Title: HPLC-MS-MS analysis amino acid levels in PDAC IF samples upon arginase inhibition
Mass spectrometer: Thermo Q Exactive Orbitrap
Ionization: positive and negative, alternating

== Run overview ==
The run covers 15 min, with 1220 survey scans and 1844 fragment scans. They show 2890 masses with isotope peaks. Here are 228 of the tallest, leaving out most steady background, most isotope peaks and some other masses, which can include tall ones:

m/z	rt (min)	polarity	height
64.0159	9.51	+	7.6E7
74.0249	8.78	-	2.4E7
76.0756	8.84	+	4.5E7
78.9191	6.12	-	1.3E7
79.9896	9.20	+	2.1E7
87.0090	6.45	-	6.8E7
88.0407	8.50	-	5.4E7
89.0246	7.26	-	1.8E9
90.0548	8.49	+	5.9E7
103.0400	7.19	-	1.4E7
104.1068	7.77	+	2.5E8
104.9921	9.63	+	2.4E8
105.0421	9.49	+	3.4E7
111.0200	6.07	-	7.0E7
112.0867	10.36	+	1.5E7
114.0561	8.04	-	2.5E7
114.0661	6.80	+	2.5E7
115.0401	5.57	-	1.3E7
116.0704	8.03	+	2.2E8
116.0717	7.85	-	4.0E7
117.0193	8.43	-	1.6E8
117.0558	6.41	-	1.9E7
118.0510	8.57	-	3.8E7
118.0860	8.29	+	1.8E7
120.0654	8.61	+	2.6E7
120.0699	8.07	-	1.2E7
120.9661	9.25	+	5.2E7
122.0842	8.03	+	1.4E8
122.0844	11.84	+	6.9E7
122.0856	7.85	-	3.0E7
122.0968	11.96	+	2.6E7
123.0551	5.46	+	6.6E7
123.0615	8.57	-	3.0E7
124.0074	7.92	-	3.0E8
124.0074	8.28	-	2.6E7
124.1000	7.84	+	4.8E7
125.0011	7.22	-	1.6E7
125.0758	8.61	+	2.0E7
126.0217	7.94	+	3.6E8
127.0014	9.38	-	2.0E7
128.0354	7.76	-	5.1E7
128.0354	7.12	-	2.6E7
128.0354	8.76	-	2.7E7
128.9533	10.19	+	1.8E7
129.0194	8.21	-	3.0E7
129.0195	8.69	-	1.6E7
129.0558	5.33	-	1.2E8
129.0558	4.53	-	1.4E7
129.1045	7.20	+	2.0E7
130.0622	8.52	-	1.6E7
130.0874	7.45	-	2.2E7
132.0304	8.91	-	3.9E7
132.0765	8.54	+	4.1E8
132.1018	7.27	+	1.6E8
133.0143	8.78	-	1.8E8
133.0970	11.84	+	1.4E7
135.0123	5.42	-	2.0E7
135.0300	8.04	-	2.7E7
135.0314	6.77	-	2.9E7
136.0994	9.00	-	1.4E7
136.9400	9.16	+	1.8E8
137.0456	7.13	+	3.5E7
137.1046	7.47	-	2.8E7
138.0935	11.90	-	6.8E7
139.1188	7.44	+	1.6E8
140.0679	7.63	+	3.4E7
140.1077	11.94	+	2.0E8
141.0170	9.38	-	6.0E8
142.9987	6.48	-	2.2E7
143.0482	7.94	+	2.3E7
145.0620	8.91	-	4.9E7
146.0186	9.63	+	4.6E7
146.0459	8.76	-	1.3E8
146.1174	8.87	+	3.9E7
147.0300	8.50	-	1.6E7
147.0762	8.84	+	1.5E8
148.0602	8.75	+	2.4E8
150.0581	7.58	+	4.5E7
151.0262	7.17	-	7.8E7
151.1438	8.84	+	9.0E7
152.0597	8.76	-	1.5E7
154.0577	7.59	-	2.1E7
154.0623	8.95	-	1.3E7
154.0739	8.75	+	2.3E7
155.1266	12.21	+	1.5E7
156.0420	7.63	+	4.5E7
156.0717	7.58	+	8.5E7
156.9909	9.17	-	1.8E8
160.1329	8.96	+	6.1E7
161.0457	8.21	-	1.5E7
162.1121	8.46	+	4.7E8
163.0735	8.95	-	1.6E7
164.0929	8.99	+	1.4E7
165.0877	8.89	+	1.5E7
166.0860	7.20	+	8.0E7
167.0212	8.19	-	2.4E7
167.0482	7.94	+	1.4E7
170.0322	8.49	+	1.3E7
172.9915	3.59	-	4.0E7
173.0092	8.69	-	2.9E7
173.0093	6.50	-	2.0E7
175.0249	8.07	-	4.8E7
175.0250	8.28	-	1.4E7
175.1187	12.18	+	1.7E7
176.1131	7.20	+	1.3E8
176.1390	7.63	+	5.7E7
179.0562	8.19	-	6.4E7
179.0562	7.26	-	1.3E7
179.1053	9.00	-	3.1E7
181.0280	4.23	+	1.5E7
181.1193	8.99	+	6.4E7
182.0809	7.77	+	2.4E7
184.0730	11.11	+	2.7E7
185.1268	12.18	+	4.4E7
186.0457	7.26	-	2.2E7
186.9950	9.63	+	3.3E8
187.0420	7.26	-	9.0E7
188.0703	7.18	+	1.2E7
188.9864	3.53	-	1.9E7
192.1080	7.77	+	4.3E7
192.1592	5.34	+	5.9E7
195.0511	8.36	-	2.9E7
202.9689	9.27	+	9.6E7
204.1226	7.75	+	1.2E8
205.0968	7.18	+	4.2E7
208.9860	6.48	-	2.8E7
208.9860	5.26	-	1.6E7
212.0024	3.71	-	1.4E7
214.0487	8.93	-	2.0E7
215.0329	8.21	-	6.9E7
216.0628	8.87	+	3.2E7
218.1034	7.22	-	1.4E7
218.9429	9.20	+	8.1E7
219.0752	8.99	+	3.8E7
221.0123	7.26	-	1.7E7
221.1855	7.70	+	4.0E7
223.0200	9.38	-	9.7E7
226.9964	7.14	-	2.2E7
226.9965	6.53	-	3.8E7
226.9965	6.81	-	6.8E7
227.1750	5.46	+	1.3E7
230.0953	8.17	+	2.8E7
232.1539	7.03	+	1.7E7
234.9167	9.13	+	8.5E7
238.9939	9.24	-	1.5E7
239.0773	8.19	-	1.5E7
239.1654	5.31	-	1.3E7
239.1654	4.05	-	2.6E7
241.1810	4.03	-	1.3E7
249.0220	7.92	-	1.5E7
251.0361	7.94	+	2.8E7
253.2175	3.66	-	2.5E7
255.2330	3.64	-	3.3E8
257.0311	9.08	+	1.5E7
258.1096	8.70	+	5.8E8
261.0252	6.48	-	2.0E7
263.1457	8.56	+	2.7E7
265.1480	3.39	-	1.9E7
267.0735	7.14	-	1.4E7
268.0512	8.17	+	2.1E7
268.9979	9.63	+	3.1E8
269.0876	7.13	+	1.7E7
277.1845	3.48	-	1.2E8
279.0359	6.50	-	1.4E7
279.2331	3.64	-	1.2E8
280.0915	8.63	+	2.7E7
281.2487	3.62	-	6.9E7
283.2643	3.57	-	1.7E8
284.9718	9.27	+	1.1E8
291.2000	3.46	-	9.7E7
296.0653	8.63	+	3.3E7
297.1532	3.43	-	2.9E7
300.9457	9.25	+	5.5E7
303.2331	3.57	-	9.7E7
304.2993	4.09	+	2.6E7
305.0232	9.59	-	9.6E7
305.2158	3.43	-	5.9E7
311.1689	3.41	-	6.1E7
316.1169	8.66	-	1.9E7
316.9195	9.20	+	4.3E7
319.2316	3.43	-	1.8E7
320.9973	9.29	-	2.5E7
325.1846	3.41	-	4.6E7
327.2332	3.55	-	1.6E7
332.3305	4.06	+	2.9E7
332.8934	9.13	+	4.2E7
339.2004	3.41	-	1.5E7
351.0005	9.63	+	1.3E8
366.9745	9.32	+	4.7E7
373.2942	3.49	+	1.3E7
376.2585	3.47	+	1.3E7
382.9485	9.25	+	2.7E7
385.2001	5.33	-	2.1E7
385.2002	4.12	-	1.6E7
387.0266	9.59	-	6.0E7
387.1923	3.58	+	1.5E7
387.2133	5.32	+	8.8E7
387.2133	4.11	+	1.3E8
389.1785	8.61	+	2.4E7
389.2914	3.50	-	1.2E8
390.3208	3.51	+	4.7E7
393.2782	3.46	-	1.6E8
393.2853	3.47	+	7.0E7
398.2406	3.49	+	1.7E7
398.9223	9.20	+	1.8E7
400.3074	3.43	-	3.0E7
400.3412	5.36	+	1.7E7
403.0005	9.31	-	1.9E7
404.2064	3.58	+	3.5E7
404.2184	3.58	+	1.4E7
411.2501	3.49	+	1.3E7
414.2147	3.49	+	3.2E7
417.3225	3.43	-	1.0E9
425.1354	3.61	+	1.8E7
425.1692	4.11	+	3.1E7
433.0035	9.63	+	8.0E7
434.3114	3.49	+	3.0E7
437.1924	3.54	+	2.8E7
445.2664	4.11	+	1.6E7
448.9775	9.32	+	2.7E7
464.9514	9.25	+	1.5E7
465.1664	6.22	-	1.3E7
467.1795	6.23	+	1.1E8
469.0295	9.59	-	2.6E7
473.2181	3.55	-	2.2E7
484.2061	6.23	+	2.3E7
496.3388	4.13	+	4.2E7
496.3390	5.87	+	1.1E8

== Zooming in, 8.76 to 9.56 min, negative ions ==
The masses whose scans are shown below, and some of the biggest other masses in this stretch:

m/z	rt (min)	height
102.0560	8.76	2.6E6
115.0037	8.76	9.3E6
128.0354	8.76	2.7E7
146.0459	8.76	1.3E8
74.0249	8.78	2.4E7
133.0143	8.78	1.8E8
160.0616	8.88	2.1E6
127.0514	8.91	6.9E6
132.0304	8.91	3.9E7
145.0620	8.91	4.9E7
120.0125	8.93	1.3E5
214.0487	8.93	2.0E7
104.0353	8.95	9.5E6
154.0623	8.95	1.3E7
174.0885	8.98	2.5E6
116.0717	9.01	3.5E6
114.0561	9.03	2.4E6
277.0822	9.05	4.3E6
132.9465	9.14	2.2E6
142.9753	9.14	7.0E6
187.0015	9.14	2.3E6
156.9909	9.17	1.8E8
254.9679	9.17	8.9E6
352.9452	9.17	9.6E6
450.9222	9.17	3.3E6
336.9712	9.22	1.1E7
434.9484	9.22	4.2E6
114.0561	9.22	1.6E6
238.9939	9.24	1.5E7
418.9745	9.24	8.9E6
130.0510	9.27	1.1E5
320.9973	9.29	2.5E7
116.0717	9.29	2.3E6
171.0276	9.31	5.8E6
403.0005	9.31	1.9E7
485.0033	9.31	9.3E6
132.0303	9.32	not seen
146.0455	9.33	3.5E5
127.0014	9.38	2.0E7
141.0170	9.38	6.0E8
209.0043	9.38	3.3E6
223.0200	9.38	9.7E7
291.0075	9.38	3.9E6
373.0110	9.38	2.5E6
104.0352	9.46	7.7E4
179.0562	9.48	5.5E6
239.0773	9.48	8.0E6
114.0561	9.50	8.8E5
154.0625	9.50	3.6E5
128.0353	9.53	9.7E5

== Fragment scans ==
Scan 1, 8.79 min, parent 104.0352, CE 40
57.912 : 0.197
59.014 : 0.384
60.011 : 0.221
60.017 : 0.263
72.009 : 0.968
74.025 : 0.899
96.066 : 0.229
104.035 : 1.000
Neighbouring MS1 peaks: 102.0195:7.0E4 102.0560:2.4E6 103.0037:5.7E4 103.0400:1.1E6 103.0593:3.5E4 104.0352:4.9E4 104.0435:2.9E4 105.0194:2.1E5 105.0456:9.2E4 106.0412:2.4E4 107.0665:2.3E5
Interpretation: [M-H]- of C3H7NO3, probably SERINE, NC(CO)C(=O)O.
Ranked candidates for C3H7NO3 [M-H]-: SERINE, NC(CO)C(=O)O 0.86; other 0.14
Assigned peaks: 59.014 C2H3O2- acetate or sugar cross-ring ion; 72.009 C2H2NO2- (CH4O lost); 74.025 C2H4NO2- glycinate; 104.035 C3H6NO3- (precursor)

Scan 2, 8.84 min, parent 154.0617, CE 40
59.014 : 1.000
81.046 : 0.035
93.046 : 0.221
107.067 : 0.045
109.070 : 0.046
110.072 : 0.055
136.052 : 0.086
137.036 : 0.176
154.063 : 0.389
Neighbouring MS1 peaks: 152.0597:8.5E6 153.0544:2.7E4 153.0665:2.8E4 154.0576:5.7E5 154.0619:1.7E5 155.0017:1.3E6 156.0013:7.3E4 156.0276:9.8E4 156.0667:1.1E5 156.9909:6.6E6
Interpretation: Composition C6H8N3O2-; not identified further. Class: Carboxylic acids and derivatives.
Assigned peaks: 59.014 C2H3O2- (C4H5N3 lost); 93.046 C5H5N2- (CH3NO2 lost); 110.072 C5H8N3- (CO2 lost); 136.052 C6H6N3O- (H2O lost); 137.036 C6H5N2O2- (NH3 lost); 154.063 C6H8N3O2- (precursor)

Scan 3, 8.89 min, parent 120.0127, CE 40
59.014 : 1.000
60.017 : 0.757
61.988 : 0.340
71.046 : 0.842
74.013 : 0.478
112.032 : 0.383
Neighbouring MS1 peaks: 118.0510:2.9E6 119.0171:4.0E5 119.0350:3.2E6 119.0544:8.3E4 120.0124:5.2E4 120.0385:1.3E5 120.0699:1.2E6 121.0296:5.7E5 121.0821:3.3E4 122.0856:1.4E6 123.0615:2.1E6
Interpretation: Best ion formula, uncertain: C3H6NO2S-. The spectrum may be mixed.

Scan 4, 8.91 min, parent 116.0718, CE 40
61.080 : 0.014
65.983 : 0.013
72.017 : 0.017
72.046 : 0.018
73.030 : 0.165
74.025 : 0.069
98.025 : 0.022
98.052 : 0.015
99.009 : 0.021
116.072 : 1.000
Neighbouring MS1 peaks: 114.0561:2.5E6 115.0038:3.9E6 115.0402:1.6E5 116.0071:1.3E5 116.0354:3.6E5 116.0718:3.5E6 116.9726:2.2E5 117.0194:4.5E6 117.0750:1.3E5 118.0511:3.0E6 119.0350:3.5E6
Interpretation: Composition C5H10NO2-; not identified further. Class: Carboxylic acids and derivatives.
Assigned peaks: 72.046 C3H6NO- (C2H4O lost); 73.030 C3H5O2- (C2H5N lost); 74.025 C2H4NO2- (C3H6 lost); 116.072 C5H10NO2- (precursor)

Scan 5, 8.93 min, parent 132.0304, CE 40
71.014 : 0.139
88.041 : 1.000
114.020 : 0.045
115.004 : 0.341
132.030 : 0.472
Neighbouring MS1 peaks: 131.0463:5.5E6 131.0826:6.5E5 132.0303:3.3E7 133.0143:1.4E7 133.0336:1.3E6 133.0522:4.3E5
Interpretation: Aspartic acid, NC(CC(=O)O)C(=O)O; C4H7NO4, [M-H]-. No standard was run.
Ranked candidates for C4H7NO4 [M-H]-: Aspartic acid, NC(CC(=O)O)C(=O)O 0.97; other 0.03
Assigned peaks: 71.014 C3H3O2- (CH3NO2 lost); 88.041 C3H6NO2- (CO2 lost); 114.020 C4H4NO3- (H2O lost); 115.004 C4H3O4- (NH3 lost); 132.030 C4H6NO4- (precursor)

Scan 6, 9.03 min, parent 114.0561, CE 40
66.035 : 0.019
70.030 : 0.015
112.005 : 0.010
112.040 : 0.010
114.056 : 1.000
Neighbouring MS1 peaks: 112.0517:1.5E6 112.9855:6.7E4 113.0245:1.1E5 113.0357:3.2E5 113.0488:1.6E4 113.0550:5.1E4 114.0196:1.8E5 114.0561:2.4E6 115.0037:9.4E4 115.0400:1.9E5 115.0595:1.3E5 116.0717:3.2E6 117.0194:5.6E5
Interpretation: Composition C5H8NO2-; not identified further.
Ranked candidates for C5H9NO2 [M-H]-: 1-[(Z)-3-iminoprop-1-enoxy]ethanol, CC(O)OC=CC=N 0.07; 2-methyloxetane-3-carboxamide, CC1OCC1C(N)=O 0.03; other 0.90
Assigned peaks: 66.035 C4H4N- (CH4O2 lost); 70.030 C3H4NO- (C2H4O lost); 114.056 C5H8NO2- (precursor)

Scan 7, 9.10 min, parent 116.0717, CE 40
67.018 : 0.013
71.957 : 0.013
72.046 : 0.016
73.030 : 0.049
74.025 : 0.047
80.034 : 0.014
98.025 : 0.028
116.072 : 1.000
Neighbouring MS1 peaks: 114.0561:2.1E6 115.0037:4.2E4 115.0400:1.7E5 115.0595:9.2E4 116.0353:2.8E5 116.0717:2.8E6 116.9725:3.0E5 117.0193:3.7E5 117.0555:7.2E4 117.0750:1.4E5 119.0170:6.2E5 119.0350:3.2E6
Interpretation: Composition C5H10NO2-; not identified further. Class: Carboxylic acids and derivatives.
Assigned peaks: 72.046 C3H6NO- (C2H4O lost); 73.030 C3H5O2- (C2H5N lost); 74.025 C2H4NO2- (C3H6 lost); 116.072 C5H10NO2- (precursor)

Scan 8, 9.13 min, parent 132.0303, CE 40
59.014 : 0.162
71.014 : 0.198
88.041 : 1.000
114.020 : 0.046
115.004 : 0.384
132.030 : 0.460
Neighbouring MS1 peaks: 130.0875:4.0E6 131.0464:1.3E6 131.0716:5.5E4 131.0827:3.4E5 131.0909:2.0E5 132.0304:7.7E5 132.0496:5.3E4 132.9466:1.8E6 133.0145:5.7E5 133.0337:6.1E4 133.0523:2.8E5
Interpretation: Aspartic acid, NC(CC(=O)O)C(=O)O; C4H7NO4, [M-H]-. No standard was run. Class: Carboxylic acids and derivatives.
Ranked candidates for C4H7NO4 [M-H]-: Aspartic acid, NC(CC(=O)O)C(=O)O 0.96; other 0.04
Assigned peaks: 59.014 C2H3O2- acetate or sugar cross-ring ion; 71.014 C3H3O2- (CH3NO2 lost); 88.041 C3H6NO2- (CO2 lost); 114.020 C4H4NO3- (H2O lost); 115.004 C4H3O4- (NH3 lost); 132.030 C4H6NO4- (precursor)

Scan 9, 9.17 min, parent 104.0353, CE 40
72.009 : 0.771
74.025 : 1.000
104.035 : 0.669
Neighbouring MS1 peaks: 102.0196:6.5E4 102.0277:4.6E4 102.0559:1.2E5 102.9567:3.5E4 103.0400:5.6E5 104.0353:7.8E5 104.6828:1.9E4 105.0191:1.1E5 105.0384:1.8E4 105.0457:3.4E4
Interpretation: [M-H]- of C3H7NO3, probably SERINE, NC(CO)C(=O)O.
Ranked candidates for C3H7NO3 [M-H]-: SERINE, NC(CO)C(=O)O 0.89; other 0.11
Assigned peaks: 72.009 C2H2NO2- (CH4O lost); 74.025 C2H4NO2- glycinate; 104.035 C3H6NO3- (precursor)

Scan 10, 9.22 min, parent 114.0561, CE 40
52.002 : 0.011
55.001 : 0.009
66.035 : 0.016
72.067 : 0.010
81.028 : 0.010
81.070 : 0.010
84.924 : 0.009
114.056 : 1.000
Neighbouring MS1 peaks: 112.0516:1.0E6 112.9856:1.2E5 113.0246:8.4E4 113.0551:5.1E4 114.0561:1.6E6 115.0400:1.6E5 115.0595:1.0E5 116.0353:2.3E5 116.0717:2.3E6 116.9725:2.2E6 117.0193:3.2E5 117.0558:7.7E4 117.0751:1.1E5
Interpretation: Composition C5H8NO2-; not identified further. A better scan would help confirm this.

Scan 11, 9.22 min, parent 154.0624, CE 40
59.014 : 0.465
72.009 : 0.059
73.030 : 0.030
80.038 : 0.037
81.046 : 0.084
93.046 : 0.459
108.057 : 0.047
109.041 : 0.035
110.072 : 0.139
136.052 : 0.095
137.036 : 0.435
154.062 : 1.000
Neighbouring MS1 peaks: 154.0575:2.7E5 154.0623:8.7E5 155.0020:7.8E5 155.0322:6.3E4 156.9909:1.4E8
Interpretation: Composition C6H8N3O2-; not identified further.
Assigned peaks: 59.014 C2H3O2- (C4H5N3 lost); 72.009 C2H2NO2- (C4H6N2 lost); 73.030 C3H5O2- (C3H3N3 lost); 81.046 C4H5N2- (C2H3NO2 lost); 93.046 C5H5N2- (CH3NO2 lost); 108.057 C5H6N3- (CH2O2 lost); 109.041 C5H5N2O- (CH3NO lost); 110.072 C5H8N3- (CO2 lost); 136.052 C6H6N3O- (H2O lost); 137.036 C6H5N2O2- (NH3 lost); 154.062 C6H8N3O2- (precursor)

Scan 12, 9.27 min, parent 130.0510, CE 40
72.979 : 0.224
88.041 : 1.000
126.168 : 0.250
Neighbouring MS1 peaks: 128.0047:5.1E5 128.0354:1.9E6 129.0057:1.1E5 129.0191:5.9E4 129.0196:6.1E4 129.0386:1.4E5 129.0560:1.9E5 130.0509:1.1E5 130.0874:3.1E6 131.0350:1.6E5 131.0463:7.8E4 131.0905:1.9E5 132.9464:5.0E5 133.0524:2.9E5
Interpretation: Composition C5H8NO3-; not identified further.
Assigned peaks: 88.041 C3H6NO2- (C2H2O lost)

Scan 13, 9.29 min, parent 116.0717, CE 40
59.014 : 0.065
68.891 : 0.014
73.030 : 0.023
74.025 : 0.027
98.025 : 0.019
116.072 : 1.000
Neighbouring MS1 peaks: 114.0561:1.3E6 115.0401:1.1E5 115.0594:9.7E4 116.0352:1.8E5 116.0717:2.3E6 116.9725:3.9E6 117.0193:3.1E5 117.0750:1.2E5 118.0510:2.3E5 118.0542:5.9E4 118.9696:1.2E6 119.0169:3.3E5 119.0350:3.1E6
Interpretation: Composition C5H10NO2-; not identified further. Class: Carboxylic acids and derivatives.
Assigned peaks: 59.014 C2H3O2- (C3H7N lost); 73.030 C3H5O2- (C2H5N lost); 74.025 C2H4NO2- (C3H6 lost); 116.072 C5H10NO2- (precursor)

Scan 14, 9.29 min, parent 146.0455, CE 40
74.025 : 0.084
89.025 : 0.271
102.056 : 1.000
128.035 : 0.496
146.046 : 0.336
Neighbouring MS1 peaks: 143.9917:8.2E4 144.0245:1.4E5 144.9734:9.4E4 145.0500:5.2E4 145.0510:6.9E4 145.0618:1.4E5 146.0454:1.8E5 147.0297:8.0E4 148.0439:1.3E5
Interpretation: glutamic acid, NC(CCC(=O)O)C(=O)O; C5H9NO4, [M-H]-. No standard was run.
Ranked candidates for C5H9NO4 [M-H]-: glutamic acid, NC(CCC(=O)O)C(=O)O 0.93; other 0.07
Assigned peaks: 74.025 C2H4NO2- glycinate; 89.025 C3H5O3- (C2H3NO lost); 102.056 C4H8NO2- (CO2 lost); 128.035 C5H6NO3- (H2O lost); 146.046 C5H8NO4- (precursor)

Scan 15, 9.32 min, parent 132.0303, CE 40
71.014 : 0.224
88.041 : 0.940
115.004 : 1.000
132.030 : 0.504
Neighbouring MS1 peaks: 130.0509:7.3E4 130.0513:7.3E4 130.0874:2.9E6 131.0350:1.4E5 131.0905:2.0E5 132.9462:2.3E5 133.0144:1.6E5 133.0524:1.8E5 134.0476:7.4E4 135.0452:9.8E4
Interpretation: Aspartic acid, NC(CC(=O)O)C(=O)O; C4H7NO4, [M-H]-. No standard was run. Class: Carboxylic acids and derivatives.
Ranked candidates for C4H7NO4 [M-H]-: Aspartic acid, NC(CC(=O)O)C(=O)O 0.94; other 0.06
Assigned peaks: 71.014 C3H3O2- (CH3NO2 lost); 88.041 C3H6NO2- (CO2 lost); 115.004 C4H3O4- (NH3 lost); 132.030 C4H6NO4- (precursor)

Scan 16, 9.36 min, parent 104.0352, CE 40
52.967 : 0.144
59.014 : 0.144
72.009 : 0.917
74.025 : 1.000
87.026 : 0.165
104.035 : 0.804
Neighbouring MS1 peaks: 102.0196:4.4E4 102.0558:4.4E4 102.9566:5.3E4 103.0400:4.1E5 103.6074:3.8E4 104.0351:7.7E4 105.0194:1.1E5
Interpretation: [M-H]- of C3H7NO3, probably SERINE, NC(CO)C(=O)O. Class: Carboxylic acids and derivatives.
Ranked candidates for C3H7NO3 [M-H]-: SERINE, NC(CO)C(=O)O 0.88; other 0.12
Assigned peaks: 59.014 C2H3O2- acetate or sugar cross-ring ion; 72.009 C2H2NO2- (CH4O lost); 74.025 C2H4NO2- glycinate; 104.035 C3H6NO3- (precursor)

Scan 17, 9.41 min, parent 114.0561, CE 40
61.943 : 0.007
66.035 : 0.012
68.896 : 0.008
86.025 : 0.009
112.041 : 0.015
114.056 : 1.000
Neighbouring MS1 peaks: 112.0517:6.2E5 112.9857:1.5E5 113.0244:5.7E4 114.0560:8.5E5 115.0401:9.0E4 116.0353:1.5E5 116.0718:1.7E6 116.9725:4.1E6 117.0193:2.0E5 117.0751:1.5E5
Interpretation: C5H8NO2-; most likely C5H9NO2 as [M-H]-. No structure assigned.

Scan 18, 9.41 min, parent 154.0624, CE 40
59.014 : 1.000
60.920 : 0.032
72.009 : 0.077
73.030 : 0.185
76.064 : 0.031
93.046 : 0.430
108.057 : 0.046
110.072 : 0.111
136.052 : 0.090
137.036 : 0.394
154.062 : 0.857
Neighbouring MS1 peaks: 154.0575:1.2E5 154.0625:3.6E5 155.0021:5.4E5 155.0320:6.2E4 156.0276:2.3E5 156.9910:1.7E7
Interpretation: Composition C6H8N3O2-; not identified further. Class: Carboxylic acids and derivatives.
Assigned peaks: 59.014 C2H3O2- (C4H5N3 lost); 72.009 C2H2NO2- (C4H6N2 lost); 73.030 C3H5O2- (C3H3N3 lost); 93.046 C5H5N2- (CH3NO2 lost); 108.057 C5H6N3- (CH2O2 lost); 110.072 C5H8N3- (CO2 lost); 136.052 C6H6N3O- (H2O lost); 137.036 C6H5N2O2- (NH3 lost); 154.062 C6H8N3O2- (precursor)

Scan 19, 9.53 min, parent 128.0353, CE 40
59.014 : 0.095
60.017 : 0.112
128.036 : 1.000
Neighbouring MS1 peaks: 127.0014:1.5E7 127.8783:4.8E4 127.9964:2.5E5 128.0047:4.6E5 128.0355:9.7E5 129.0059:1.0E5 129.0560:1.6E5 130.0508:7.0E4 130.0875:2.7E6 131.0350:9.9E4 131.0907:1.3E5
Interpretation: Best ion formula, uncertain: C5H6NO3-.

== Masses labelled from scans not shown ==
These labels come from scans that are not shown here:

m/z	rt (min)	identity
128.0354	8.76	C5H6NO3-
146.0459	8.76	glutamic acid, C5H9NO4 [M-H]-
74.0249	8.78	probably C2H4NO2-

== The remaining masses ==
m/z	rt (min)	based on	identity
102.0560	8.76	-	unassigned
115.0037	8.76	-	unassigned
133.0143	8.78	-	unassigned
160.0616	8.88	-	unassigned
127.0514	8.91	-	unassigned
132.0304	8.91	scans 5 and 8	Aspartic acid, C4H7NO4 [M-H]-
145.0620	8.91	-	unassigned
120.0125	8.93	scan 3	tentatively C3H6NO2S- (the spectrum may be mixed)
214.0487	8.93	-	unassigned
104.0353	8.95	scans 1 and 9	likely SERINE, C3H7NO3 [M-H]-
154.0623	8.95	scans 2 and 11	C6H8N3O2-
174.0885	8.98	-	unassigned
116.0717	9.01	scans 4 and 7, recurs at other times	C5H10NO2- (perhaps background, or a peak's tail)
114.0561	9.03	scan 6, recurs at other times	C5H8NO2- (perhaps background, or a peak's tail)
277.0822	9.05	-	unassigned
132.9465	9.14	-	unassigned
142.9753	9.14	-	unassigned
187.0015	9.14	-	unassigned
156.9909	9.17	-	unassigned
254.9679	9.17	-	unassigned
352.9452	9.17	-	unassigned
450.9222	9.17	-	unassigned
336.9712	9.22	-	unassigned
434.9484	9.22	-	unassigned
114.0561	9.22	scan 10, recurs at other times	probably C5H8NO2- (perhaps background, or a peak's tail)
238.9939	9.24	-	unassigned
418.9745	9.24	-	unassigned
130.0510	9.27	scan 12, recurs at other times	C5H8NO3- (perhaps background, or a peak's tail)
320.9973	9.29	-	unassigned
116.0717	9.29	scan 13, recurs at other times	C5H10NO2- (perhaps background, or a peak's tail)
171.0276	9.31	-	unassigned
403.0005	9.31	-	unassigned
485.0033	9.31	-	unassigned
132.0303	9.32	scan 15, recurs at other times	Aspartic acid, C4H7NO4 [M-H]- (not in the survey scan, so doubtful) (perhaps background, or a peak's tail)
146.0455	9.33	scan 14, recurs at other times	glutamic acid, C5H9NO4 [M-H]- (perhaps background, or a peak's tail)
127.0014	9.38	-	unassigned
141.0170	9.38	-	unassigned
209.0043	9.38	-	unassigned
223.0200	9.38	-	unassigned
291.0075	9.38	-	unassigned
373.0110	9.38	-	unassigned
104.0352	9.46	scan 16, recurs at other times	likely SERINE, C3H7NO3 [M-H]- (perhaps background, or a peak's tail)
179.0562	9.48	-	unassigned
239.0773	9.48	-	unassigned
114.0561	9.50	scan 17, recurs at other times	probably C5H9NO2 [M-H]- (perhaps background, or a peak's tail)
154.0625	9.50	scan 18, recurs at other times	C6H8N3O2- (perhaps background, or a peak's tail)
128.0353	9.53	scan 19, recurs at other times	tentatively C5H6NO3- (perhaps background, or a peak's tail)